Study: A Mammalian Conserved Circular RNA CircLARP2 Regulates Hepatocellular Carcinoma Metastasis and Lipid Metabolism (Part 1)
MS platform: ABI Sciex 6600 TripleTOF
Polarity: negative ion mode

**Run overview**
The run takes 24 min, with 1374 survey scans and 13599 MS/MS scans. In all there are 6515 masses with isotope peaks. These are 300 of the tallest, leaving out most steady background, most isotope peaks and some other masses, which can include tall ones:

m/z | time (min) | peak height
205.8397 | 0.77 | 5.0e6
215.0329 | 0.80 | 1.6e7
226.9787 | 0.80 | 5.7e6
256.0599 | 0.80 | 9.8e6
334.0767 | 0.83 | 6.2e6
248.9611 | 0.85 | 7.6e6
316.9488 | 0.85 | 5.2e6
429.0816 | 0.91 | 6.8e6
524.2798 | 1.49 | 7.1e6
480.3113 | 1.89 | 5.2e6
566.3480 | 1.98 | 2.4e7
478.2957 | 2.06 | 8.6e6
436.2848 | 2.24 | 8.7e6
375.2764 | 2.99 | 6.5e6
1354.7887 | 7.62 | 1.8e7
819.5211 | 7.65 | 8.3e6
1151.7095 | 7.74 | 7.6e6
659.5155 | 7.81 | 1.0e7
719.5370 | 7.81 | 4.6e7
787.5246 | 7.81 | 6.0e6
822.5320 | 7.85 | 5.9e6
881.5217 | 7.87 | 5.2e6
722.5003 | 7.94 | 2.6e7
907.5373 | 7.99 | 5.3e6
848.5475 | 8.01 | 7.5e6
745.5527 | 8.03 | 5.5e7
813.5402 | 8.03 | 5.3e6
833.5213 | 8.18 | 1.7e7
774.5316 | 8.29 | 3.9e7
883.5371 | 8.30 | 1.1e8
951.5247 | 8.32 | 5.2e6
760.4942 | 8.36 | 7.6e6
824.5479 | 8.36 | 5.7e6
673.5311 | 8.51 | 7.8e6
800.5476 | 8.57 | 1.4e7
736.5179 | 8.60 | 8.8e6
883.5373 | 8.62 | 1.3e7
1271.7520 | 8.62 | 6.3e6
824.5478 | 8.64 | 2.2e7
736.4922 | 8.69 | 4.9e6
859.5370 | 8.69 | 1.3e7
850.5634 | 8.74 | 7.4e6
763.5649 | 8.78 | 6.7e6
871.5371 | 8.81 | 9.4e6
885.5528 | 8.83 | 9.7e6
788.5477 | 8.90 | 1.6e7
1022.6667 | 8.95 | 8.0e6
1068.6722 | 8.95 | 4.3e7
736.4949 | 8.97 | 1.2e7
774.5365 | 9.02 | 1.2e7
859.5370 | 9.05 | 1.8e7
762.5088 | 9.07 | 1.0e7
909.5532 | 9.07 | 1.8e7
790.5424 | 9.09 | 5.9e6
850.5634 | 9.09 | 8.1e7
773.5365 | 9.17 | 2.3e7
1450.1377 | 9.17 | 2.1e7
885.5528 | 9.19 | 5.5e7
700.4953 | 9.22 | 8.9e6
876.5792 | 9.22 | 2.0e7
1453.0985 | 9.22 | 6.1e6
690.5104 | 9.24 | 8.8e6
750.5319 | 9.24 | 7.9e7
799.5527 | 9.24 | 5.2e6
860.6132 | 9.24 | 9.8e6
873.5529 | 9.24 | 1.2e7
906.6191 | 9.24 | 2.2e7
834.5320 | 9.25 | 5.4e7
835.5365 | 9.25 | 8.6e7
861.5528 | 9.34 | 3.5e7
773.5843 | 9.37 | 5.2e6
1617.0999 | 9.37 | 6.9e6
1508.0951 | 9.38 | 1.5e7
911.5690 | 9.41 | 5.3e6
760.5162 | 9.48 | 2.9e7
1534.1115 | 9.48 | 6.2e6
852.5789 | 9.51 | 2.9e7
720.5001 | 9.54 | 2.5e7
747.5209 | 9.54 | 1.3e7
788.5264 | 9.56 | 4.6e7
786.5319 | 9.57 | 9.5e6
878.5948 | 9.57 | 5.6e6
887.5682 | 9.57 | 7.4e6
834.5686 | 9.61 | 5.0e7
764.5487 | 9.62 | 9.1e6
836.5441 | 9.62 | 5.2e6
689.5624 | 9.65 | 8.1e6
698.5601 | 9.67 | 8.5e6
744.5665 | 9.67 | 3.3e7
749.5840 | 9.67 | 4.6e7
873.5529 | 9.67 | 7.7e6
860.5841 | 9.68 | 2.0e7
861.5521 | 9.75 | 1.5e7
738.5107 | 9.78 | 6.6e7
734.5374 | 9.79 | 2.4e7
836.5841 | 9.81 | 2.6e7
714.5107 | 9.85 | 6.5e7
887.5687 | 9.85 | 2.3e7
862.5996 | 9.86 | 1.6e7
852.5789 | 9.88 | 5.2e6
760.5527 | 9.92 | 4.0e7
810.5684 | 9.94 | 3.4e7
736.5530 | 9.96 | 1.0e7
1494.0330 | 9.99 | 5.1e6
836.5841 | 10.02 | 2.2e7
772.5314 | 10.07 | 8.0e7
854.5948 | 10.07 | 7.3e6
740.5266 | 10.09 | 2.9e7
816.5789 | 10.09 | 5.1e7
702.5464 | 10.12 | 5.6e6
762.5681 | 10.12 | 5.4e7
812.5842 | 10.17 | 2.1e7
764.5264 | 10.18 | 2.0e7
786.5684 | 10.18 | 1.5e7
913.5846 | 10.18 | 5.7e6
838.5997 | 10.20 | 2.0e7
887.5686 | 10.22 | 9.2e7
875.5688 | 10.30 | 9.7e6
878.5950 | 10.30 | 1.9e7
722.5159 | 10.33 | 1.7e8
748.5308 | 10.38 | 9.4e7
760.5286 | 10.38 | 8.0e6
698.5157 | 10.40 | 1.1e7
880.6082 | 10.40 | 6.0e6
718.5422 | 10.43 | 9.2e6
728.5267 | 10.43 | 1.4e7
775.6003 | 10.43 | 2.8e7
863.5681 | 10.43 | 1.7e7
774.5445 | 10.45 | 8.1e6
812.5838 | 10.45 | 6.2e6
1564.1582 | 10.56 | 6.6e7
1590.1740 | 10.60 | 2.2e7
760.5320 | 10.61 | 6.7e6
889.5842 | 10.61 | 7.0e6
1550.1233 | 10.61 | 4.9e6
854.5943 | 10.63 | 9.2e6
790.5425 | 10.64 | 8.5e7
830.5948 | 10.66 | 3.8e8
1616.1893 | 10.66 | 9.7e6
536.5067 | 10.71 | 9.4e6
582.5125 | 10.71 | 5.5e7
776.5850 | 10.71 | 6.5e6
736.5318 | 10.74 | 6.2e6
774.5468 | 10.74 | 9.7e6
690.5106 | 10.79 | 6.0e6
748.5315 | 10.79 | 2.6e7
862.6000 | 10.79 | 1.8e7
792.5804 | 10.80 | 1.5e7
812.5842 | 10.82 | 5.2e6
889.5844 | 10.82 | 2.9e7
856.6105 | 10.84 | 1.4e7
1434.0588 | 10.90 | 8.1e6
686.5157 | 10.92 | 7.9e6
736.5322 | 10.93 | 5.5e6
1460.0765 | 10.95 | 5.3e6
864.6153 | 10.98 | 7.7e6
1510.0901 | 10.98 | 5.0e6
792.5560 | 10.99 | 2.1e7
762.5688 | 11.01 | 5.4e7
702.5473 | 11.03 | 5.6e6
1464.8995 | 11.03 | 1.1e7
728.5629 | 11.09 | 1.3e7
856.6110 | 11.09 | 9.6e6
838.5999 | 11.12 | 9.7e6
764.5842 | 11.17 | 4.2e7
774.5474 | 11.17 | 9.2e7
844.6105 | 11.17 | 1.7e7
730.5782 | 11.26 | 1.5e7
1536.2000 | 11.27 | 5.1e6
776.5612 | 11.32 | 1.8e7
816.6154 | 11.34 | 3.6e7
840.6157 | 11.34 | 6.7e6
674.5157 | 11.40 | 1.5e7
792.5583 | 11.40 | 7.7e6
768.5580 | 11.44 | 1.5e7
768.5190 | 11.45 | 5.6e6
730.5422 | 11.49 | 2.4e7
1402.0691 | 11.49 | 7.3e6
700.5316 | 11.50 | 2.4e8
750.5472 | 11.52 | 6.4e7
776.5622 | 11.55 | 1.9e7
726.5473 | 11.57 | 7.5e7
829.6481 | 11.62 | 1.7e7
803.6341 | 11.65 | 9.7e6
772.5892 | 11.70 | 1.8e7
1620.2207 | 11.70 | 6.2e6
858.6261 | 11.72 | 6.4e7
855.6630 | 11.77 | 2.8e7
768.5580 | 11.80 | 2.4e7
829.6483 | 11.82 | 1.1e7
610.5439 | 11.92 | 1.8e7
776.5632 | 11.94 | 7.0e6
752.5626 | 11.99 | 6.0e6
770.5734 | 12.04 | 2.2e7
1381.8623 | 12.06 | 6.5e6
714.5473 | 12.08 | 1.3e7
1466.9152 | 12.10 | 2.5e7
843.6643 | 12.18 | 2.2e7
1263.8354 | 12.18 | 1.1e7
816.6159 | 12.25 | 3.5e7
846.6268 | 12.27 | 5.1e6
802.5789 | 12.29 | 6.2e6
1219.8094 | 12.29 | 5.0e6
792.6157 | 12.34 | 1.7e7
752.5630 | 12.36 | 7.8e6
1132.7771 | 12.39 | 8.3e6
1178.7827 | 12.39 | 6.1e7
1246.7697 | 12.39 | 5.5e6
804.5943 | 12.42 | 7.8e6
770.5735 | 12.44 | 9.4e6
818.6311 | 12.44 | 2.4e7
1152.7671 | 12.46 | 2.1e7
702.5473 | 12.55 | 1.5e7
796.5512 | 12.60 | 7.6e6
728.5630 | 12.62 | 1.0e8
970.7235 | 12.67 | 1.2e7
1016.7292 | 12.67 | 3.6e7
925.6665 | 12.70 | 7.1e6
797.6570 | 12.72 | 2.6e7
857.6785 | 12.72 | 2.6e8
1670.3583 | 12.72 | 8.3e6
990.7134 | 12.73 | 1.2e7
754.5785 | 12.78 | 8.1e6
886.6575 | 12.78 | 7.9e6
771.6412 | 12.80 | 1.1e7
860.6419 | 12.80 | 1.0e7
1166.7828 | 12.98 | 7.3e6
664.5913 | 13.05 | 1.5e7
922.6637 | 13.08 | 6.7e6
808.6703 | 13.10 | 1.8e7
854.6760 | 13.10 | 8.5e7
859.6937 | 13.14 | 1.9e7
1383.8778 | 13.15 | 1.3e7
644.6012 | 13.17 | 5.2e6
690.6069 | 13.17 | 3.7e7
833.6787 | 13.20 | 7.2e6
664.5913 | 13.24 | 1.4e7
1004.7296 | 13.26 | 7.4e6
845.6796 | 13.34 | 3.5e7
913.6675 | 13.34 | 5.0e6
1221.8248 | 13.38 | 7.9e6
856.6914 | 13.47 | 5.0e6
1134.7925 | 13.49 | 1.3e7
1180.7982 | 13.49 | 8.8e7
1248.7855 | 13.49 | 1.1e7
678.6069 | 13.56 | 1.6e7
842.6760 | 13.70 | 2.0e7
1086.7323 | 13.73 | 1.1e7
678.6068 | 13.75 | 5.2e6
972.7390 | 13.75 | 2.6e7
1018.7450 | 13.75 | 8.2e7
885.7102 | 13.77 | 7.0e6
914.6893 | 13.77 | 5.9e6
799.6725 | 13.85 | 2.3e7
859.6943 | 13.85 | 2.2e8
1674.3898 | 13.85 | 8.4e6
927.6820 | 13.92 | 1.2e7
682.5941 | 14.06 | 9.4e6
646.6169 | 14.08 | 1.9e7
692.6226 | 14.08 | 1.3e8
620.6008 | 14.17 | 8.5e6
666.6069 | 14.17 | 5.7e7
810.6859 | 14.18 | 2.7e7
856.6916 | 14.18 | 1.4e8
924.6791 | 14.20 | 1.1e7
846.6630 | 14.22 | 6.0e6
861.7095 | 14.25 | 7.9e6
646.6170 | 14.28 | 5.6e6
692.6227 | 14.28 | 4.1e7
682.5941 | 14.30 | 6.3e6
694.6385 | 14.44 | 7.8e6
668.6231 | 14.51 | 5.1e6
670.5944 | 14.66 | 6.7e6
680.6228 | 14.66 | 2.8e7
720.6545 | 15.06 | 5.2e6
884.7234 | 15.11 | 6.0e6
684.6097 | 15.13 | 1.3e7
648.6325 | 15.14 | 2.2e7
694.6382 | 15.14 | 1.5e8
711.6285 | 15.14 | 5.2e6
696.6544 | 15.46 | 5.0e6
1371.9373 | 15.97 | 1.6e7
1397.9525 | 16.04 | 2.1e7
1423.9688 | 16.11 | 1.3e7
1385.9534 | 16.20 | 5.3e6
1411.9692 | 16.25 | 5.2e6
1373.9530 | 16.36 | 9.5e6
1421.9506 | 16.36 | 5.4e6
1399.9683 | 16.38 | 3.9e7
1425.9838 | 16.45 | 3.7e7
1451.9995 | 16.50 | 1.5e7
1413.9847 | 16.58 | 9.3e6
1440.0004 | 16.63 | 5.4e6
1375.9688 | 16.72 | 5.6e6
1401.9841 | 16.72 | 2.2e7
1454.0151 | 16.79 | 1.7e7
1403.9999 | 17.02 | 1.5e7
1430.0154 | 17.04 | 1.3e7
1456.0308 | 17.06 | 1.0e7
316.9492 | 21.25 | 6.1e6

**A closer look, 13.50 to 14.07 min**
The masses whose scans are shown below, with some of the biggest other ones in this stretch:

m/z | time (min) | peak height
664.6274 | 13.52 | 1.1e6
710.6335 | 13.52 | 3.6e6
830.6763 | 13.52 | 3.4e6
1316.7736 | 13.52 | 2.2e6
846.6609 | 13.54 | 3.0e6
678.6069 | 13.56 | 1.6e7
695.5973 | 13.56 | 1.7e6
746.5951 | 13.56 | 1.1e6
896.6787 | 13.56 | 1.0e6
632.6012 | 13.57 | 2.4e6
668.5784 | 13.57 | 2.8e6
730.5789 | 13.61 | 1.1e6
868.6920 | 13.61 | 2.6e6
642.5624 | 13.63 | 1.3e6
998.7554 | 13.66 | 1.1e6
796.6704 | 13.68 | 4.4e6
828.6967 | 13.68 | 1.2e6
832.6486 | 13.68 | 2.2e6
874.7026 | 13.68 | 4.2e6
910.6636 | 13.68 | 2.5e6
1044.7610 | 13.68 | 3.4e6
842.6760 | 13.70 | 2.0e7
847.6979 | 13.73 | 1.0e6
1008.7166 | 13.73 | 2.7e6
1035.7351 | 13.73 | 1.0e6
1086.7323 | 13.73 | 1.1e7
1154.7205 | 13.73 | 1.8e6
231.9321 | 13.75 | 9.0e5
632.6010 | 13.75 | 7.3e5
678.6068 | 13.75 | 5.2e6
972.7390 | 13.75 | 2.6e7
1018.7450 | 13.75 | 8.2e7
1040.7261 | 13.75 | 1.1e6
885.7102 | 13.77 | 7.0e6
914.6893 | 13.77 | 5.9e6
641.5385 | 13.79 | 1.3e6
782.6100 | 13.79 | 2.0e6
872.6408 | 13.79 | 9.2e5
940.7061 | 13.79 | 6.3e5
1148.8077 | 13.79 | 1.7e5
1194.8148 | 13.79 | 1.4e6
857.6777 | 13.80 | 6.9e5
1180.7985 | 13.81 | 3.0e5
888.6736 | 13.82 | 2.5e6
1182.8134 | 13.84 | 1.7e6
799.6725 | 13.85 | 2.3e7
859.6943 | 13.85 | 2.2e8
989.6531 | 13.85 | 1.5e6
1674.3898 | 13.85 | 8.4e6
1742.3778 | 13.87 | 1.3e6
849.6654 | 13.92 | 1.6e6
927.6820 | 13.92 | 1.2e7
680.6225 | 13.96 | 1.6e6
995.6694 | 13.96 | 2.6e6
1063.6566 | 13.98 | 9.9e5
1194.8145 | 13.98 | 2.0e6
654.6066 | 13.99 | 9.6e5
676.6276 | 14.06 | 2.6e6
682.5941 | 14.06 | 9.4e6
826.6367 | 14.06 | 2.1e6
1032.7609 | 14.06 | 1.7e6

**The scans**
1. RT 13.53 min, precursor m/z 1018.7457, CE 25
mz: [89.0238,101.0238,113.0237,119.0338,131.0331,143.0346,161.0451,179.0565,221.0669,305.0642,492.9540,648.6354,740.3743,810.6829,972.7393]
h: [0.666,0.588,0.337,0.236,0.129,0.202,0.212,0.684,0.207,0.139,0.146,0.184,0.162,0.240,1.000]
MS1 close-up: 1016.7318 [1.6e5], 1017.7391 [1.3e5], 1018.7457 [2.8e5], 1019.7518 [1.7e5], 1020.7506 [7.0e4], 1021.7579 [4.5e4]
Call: Assigned product ions: 972.7393 C54H102NO13-, 179.0565 C6H11O6-, 89.0238 C3H5O3-. Composition C55H104NO15-; not identified further. Class: Sphingolipids.

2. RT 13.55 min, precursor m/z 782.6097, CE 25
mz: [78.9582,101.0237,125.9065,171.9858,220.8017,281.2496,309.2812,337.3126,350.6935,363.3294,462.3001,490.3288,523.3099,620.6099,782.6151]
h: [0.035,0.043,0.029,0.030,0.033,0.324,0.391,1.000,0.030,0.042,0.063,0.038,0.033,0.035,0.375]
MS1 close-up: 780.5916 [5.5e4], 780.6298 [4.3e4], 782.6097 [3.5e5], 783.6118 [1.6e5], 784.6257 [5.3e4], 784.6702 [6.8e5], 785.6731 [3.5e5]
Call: Assigned ions: 462.3001 C23H45NO6P-, 337.3126 C22H41O2-, 309.2812 C20H37O2-, 281.2496 C18H33O2-. Likely formula C45H86NO7P ([M-H]-, ion C45H85NO7P-).

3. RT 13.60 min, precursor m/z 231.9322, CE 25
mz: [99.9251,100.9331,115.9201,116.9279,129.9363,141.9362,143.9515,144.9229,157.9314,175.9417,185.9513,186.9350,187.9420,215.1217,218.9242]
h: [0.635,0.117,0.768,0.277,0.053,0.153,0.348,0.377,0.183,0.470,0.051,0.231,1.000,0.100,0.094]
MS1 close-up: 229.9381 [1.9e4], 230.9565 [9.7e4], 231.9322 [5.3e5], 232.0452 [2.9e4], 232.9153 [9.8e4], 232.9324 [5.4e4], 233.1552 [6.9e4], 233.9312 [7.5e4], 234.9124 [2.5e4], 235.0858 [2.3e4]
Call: Reads as inorganic or metal-containing ion.

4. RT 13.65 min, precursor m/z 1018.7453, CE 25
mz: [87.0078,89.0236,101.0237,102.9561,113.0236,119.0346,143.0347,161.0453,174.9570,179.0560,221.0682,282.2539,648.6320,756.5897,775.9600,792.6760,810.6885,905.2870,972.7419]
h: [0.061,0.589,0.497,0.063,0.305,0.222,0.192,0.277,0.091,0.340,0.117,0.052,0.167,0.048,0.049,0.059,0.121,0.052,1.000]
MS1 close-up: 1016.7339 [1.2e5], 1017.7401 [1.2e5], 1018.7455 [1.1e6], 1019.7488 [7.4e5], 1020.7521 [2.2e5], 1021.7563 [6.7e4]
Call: Peaks explained: 179.0560 C6H11O6-, 161.0453 C6H9O5-, 119.0346 C4H7O4-. Composition C55H104NO15-; not identified further.

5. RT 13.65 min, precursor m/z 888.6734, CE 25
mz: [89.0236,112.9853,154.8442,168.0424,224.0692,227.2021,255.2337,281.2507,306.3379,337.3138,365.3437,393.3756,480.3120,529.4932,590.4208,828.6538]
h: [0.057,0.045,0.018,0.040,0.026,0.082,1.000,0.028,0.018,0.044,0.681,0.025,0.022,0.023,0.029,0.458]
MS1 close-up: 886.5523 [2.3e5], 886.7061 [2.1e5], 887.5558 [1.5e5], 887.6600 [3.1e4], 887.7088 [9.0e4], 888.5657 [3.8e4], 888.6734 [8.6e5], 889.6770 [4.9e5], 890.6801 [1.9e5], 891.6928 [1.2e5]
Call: Fragments: 365.3437 C24H45O2-, 255.2337 C16H31O2-. Lipid: PC 16:0_24:1 (C48H94NO8P, [M+HCOO]-). Double-bond positions are not determined.

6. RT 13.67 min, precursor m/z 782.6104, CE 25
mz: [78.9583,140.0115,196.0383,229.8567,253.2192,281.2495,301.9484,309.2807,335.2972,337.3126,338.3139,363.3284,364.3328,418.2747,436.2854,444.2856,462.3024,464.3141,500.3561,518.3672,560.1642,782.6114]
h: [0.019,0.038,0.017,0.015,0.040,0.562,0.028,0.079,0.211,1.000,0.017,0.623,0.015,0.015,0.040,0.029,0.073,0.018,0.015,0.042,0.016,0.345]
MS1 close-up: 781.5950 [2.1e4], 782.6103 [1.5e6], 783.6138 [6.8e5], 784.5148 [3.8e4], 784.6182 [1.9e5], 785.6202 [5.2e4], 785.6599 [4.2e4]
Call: Peaks explained: 363.3284 C24H43O2-, 337.3126 C22H41O2-. Likely formula C45H86NO7P ([M-H]-, ion C45H85NO7P-). Class: Glycerophospholipids.

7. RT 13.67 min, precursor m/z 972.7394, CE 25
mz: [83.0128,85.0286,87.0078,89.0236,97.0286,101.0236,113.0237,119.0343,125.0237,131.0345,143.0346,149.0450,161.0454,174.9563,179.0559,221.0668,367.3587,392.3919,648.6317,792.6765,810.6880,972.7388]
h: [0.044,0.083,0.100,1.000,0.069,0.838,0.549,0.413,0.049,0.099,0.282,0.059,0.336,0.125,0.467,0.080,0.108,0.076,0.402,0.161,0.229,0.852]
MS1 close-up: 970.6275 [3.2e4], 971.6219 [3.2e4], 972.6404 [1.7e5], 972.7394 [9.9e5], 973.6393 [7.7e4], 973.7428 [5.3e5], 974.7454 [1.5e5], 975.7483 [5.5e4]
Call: Elutes with scan 1, and the two masses fit one molecule, C54H103NO13, as [M+HCOO]- there and [M-H]- here. The ion is then C54H102NO13-.

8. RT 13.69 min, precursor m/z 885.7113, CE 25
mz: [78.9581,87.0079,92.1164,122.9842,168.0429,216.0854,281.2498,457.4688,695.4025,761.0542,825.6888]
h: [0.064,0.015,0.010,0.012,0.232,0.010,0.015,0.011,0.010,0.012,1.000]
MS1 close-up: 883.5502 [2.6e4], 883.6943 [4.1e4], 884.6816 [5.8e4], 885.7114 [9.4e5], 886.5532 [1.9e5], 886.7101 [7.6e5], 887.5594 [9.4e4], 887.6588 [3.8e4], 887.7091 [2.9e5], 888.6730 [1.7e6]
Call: Assigned product ions: 825.6888 C48H94N2O6P-, 168.0429 C4H11NO4P-. Fragments are those of a sphingomyelin. Mass fits SM 44:2;O2, C49H97N2O6P, as [M+HCOO]-. Only the total of carbons and double bonds is known.

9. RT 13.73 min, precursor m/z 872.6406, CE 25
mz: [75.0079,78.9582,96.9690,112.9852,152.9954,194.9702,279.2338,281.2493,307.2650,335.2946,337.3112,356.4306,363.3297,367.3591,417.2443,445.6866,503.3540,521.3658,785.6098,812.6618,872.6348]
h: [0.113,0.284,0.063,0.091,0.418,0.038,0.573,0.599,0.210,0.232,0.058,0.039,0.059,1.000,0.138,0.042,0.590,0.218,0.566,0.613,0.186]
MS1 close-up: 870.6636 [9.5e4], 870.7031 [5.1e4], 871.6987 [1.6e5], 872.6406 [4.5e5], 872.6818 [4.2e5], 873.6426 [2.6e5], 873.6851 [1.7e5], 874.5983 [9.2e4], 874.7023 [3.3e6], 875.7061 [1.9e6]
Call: Assigned ions: 785.6098 C45H86O8P-, 367.3591 C24H47O2-, 307.2650 C20H35O2-, 281.2493 C18H33O2-, 279.2338 C18H31O2-, 152.9954 C3H6O5P-. PS 18:1_24:0, C48H92NO10P, [M-H]-; phosphatidylserine by its class-specific fragments.

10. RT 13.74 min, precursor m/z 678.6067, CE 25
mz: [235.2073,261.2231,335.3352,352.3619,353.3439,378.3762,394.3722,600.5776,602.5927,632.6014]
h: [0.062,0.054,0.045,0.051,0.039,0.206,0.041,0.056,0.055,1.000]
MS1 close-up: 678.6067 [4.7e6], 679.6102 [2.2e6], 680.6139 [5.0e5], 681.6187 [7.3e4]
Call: Fragment formulas: 632.6014 C41H78NO3-, 378.3762 C25H48NO-. Composition C42H80NO5-; not identified further.

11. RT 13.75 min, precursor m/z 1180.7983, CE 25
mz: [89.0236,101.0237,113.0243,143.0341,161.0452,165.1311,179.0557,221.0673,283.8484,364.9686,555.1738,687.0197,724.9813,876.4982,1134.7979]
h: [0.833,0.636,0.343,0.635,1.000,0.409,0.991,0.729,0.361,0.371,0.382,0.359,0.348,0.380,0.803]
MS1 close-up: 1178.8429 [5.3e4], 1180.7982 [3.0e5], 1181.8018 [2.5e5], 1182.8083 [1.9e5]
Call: Composition C61H114NO20-; not identified further. A better scan would help confirm this.

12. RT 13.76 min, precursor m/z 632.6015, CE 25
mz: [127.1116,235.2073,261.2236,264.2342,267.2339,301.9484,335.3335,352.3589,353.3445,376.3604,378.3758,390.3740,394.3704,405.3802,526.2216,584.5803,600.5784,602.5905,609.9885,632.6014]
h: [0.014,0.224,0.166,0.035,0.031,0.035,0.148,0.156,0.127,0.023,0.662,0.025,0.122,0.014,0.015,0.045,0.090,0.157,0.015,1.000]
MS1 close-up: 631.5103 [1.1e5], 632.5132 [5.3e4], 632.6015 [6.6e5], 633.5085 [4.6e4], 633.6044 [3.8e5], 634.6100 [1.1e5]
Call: Appears at about the same time as scan 10, whose fragments include this mass, so it may be a piece formed before the scan. Going by this scan only: Fragments: 602.5905 C40H76NO2-, 378.3758 C25H48NO-, 352.3589 C23H46NO-, 335.3335 C23H43O-, 261.2236 C18H29O-, 235.2073 C16H27O-. Composition C41H78NO3-; not identified further. Class: Fatty Acyls.

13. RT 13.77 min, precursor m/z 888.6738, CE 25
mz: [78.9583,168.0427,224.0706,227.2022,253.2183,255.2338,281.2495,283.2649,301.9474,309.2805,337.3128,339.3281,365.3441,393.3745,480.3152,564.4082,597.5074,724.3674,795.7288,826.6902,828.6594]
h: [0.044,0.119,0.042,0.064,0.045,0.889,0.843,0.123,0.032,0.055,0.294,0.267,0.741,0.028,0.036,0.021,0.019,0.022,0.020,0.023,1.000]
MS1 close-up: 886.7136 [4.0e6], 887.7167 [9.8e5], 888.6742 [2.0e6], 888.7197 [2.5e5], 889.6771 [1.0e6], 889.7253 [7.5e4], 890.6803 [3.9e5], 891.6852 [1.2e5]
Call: Assigned ions: 365.3441 C24H45O2-, 281.2495 C18H33O2-, 255.2338 C16H31O2-. Composition C49H95NO10P-; not identified further.

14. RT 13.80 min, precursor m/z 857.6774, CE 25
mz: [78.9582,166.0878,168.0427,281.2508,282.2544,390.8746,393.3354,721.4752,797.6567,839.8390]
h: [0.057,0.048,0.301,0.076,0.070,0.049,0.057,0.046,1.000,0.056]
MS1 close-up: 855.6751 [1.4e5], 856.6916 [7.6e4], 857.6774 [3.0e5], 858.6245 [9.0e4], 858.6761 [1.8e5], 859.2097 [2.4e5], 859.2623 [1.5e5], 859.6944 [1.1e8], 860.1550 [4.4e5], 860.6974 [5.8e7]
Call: Fragment formulas: 797.6567 C46H90N2O6P-, 393.3354 C20H45N2O5-, 168.0427 C4H11NO4P-. Level 3: SM 42:2;O2 | C47H93N2O6P | [M+HCOO]-. Sum composition; the individual chains are not resolved.

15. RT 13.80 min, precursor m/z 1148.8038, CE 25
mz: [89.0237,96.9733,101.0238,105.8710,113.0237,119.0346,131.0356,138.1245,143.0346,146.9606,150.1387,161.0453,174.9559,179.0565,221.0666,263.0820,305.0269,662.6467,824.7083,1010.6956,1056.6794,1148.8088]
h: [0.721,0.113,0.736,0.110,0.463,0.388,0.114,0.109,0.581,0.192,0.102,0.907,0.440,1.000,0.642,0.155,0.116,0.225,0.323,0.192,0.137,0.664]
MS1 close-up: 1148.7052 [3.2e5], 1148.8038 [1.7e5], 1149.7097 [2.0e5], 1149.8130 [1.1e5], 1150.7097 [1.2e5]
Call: Ion formula probably C61H114NO18-. Another ion of the same compound would help confirm this. The spectrum may be mixed.

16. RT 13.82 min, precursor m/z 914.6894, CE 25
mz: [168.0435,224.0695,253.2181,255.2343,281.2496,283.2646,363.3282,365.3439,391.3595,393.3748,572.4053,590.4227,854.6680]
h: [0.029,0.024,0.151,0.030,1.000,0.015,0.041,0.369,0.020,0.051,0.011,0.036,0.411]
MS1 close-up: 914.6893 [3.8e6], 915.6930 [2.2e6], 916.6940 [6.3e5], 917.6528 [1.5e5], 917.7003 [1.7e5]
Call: Fragment formulas: 854.6680 C49H93NO8P-, 365.3439 C24H45O2-, 281.2496 C18H33O2-. phosphatidylcholine; PC 18:1_24:1; C50H96NO8P; [M+HCOO]-. Double-bond positions are not determined.

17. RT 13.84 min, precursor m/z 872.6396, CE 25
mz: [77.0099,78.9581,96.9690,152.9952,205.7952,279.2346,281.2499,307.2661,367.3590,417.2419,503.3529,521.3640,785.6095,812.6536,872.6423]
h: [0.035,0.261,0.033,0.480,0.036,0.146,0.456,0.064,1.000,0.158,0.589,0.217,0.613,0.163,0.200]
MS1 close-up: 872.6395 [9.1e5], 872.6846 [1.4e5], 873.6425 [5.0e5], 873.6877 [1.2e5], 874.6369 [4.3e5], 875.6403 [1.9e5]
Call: Peaks explained: 785.6095 C45H86O8P-, 367.3590 C24H47O2-. Lipid: PS 18:1_24:0 (C48H92NO10P, [M-H]-). Double-bond positions are not determined.

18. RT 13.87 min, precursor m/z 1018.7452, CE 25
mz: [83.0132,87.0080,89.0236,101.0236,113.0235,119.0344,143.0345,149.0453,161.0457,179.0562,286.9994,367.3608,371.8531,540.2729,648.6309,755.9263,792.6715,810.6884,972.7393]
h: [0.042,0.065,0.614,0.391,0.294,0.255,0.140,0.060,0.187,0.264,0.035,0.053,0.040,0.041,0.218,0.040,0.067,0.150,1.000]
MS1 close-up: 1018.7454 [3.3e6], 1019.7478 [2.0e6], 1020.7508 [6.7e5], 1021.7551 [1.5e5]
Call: Fragment formulas: 972.7393 C54H102NO13-, 179.0562 C6H11O6-. Composition C55H104NO15-; not identified further. Class: Sphingolipids.

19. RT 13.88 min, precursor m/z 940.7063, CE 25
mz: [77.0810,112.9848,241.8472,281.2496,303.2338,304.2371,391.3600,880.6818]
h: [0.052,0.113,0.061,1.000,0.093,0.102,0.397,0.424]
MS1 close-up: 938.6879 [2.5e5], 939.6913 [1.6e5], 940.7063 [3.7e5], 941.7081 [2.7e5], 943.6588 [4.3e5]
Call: Fragments: 880.6818 C51H95NO8P-, 391.3600 C26H47O2-, 303.2338 C20H31O2-, 281.2496 C18H33O2-. [M+HCOO]- of PC 18:1_26:2, C52H98NO8P (rule-based lipid annotation).

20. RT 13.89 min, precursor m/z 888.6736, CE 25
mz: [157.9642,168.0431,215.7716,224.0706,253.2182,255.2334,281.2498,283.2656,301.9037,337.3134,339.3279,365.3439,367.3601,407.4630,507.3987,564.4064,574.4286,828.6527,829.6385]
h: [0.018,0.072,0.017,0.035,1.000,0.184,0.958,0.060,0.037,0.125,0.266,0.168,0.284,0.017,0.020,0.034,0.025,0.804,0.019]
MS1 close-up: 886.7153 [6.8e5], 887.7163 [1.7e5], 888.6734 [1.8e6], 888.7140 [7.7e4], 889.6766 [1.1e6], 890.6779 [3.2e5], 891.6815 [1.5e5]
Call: Assigned ions: 828.6527 C47H91NO8P-, 367.3601 C24H47O2-, 281.2498 C18H33O2-, 253.2182 C16H29O2-. [M+HCOO]- of PC 40:1, C48H94NO8P (rule-based lipid annotation). Sum composition; the individual chains are not resolved.

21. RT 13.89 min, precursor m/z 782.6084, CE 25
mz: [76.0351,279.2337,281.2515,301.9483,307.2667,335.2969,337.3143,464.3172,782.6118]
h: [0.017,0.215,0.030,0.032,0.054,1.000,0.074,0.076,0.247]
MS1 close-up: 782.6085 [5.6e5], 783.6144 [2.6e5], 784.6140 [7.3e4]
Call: Peaks explained: 464.3172 C23H47NO6P-, 335.2969 C22H39O2-, 279.2337 C18H31O2-. Likely formula C45H86NO7P ([M-H]-, ion C45H85NO7P-).

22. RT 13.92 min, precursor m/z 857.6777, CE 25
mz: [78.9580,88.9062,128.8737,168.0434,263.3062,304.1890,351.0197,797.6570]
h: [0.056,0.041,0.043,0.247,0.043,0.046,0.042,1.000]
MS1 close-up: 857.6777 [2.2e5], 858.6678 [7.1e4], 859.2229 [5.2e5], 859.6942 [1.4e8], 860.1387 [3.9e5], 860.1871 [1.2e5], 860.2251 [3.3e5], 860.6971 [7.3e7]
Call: [M+HCOO]- of SM 42:2;O2, C47H93N2O6P (rule-based lipid annotation).

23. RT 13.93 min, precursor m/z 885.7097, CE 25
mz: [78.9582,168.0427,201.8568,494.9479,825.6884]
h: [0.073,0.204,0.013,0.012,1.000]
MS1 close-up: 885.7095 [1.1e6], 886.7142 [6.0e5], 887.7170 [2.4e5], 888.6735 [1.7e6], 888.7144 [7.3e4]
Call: Fragment formulas: 825.6884 C48H94N2O6P-, 168.0427 C4H11NO4P-. SM 44:2;O2, C49H97N2O6P, [M+HCOO]-; sphingomyelin by its class-specific fragments. Only the total of carbons and double bonds is known.

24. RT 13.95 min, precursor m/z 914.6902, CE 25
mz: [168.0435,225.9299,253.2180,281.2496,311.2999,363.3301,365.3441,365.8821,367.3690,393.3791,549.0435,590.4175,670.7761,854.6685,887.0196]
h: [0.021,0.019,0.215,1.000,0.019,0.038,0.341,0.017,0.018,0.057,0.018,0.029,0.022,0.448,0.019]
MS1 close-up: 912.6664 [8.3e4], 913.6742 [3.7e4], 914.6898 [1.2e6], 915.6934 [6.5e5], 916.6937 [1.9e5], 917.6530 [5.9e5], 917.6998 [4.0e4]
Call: Fragment formulas: 854.6685 C49H93NO8P-, 365.3441 C24H45O2-, 281.2496 C18H33O2-. The fragments point to phosphatidylcholine: PC 18:1_24:1, C50H96NO8P, [M+HCOO]-.

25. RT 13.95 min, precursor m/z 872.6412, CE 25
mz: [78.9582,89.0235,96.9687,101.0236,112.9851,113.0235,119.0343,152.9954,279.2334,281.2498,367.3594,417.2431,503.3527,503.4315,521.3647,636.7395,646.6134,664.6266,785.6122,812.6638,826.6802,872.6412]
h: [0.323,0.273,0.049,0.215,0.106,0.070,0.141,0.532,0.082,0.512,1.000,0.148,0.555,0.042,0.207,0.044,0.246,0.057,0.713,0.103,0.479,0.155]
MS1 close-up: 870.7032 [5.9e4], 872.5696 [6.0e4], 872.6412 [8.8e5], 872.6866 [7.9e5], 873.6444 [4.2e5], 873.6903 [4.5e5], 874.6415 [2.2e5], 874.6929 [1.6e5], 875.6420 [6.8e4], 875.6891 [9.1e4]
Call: Fragments: 503.3527 C27H52O6P-, 417.2431 C21H38O6P-, 367.3594 C24H47O2-, 281.2498 C18H33O2-, 279.2334 C18H31O2-, 152.9954 C3H6O5P-. Lipid: PS 18:1_24:0 (C48H92NO10P, [M-H]-).

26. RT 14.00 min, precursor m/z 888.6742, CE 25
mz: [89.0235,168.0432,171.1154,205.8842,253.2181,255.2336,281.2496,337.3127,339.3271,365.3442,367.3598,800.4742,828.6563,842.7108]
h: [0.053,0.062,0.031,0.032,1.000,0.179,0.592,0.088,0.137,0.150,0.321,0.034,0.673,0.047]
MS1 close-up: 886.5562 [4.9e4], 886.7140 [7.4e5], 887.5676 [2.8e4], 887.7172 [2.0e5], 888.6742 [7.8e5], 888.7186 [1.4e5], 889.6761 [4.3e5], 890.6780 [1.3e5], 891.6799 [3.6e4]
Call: Likely formula C48H94NO8P ([M+HCOO]-, ion C49H95NO10P-).

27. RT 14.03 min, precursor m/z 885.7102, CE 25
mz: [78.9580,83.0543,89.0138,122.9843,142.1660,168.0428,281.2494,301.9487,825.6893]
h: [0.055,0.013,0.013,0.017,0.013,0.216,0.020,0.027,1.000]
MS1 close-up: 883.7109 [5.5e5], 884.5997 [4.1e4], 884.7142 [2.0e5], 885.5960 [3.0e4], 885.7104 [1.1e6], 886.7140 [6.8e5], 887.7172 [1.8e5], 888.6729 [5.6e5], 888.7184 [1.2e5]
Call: [M+HCOO]- of SM 44:2;O2, C49H97N2O6P (rule-based lipid annotation).

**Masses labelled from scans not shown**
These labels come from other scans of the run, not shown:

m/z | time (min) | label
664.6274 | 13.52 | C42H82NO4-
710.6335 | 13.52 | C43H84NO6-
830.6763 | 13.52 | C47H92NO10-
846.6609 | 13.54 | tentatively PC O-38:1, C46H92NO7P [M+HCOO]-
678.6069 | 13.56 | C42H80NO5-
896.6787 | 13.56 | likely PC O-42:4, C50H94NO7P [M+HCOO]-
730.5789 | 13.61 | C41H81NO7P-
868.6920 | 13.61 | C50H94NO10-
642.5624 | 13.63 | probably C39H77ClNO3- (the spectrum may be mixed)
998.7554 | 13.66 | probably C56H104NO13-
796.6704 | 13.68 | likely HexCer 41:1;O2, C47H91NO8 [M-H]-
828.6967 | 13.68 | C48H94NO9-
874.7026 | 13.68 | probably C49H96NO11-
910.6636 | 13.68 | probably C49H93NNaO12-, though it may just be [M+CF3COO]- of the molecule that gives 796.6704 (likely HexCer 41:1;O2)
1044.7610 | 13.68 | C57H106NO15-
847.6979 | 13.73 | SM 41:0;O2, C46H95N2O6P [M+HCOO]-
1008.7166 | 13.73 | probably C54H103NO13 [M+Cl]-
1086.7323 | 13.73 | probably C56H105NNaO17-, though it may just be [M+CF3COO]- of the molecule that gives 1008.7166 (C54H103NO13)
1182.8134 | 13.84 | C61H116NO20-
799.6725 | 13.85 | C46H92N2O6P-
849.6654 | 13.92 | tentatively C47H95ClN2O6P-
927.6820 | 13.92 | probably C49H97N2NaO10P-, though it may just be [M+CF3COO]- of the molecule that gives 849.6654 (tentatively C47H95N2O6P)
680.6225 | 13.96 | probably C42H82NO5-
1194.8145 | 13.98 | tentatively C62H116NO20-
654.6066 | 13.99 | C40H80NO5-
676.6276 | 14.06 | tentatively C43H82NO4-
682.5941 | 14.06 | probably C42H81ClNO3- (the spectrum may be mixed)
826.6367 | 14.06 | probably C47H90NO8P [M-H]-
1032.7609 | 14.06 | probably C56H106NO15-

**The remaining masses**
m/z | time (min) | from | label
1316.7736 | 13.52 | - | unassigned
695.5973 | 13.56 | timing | probably [M+NO3]- of the molecule that gives 678.6069 (C41H79NO3)
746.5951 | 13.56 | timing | probably [M+HCOO+HCOONa]- of the molecule that gives 678.6069 (C41H79NO3)
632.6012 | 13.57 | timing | probably [M-H]- of the molecule that gives 678.6069 (C41H79NO3)
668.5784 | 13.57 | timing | probably [M+Cl]- of the molecule that gives 678.6069 (C41H79NO3)
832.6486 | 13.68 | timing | probably [M+Cl]- of the molecule that gives 796.6704 (likely HexCer 41:1;O2)
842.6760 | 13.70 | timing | probably [M+HCOO]- of the molecule that gives 796.6704 (likely HexCer 41:1;O2)
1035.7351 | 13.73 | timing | probably [M+NO3]- of the molecule that gives 1008.7166 (C54H103NO13)
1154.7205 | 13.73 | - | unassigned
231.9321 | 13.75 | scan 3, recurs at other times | probably an inorganic or metal-containing ion (perhaps background, or a peak's tail)
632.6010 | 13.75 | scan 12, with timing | C41H78NO3-, probably an in-source fragment of the molecule that gives 678.6068 (C42H80NO5-)
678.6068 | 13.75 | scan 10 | C42H80NO5-
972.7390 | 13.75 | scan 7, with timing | probably [M-H]- of the molecule that gives 1008.7166 (C54H103NO13)
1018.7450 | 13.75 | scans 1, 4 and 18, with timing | probably [M+HCOO]- of the molecule that gives 1008.7166 (C54H103NO13)
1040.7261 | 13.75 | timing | probably [M-H+HCOONa]- of the molecule that gives 1008.7166 (C54H103NO13)
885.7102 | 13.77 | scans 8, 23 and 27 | SM 44:2;O2, C49H97N2O6P [M+HCOO]-
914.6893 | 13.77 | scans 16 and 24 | PC 18:1_24:1, C50H96NO8P [M+HCOO]-
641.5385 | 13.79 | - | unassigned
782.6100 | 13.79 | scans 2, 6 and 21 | probably C45H86NO7P [M-H]-
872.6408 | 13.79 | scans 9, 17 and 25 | PS 18:1_24:0, C48H92NO10P [M-H]-
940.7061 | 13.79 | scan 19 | PC 18:1_26:2, C52H98NO8P [M+HCOO]-
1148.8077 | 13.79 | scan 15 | tentatively C61H114NO18- (the spectrum may be mixed)
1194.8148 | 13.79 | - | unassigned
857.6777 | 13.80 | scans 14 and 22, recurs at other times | SM 42:2;O2, C47H93N2O6P [M+HCOO]- (perhaps background, or a peak's tail)
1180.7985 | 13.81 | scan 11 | probably C61H114NO20-
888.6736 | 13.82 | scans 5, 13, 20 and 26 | PC 16:0_24:1, C48H94NO8P [M+HCOO]-
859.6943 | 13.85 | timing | probably [M+HCOO]- of the molecule that gives 849.6654 (tentatively C47H95N2O6P)
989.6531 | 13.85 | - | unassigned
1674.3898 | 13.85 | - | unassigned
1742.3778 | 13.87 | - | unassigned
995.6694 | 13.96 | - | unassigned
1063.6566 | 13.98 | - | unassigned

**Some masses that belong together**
- At 13.56 min, 5 masses probably come from one molecule, C41H79NO3: 678.6069 [M+HCOO]-, 632.6012 [M-H]-, 668.5784 [M+Cl]-, 695.5973 [M+NO3]- and 746.5951 [M+HCOO+HCOONa]-.
- At 13.68 min, 3 masses probably come from one molecule, likely HexCer 41:1;O2 (C47H91NO8): 796.6704 [M-H]-, 842.6760 [M+HCOO]- and 832.6486 [M+Cl]-.
- At 13.73 min, 5 masses probably come from one molecule, C54H103NO13: 1008.7166 [M+Cl]-, 972.7390 [M-H]-, 1018.7450 [M+HCOO]-, 1035.7351 [M+NO3]- and 1040.7261 [M-H+HCOONa]-.
- At 13.92 min, 2 masses probably come from one molecule, C47H95N2O6P: 849.6654 [M+Cl]- and 859.6943 [M+HCOO]-.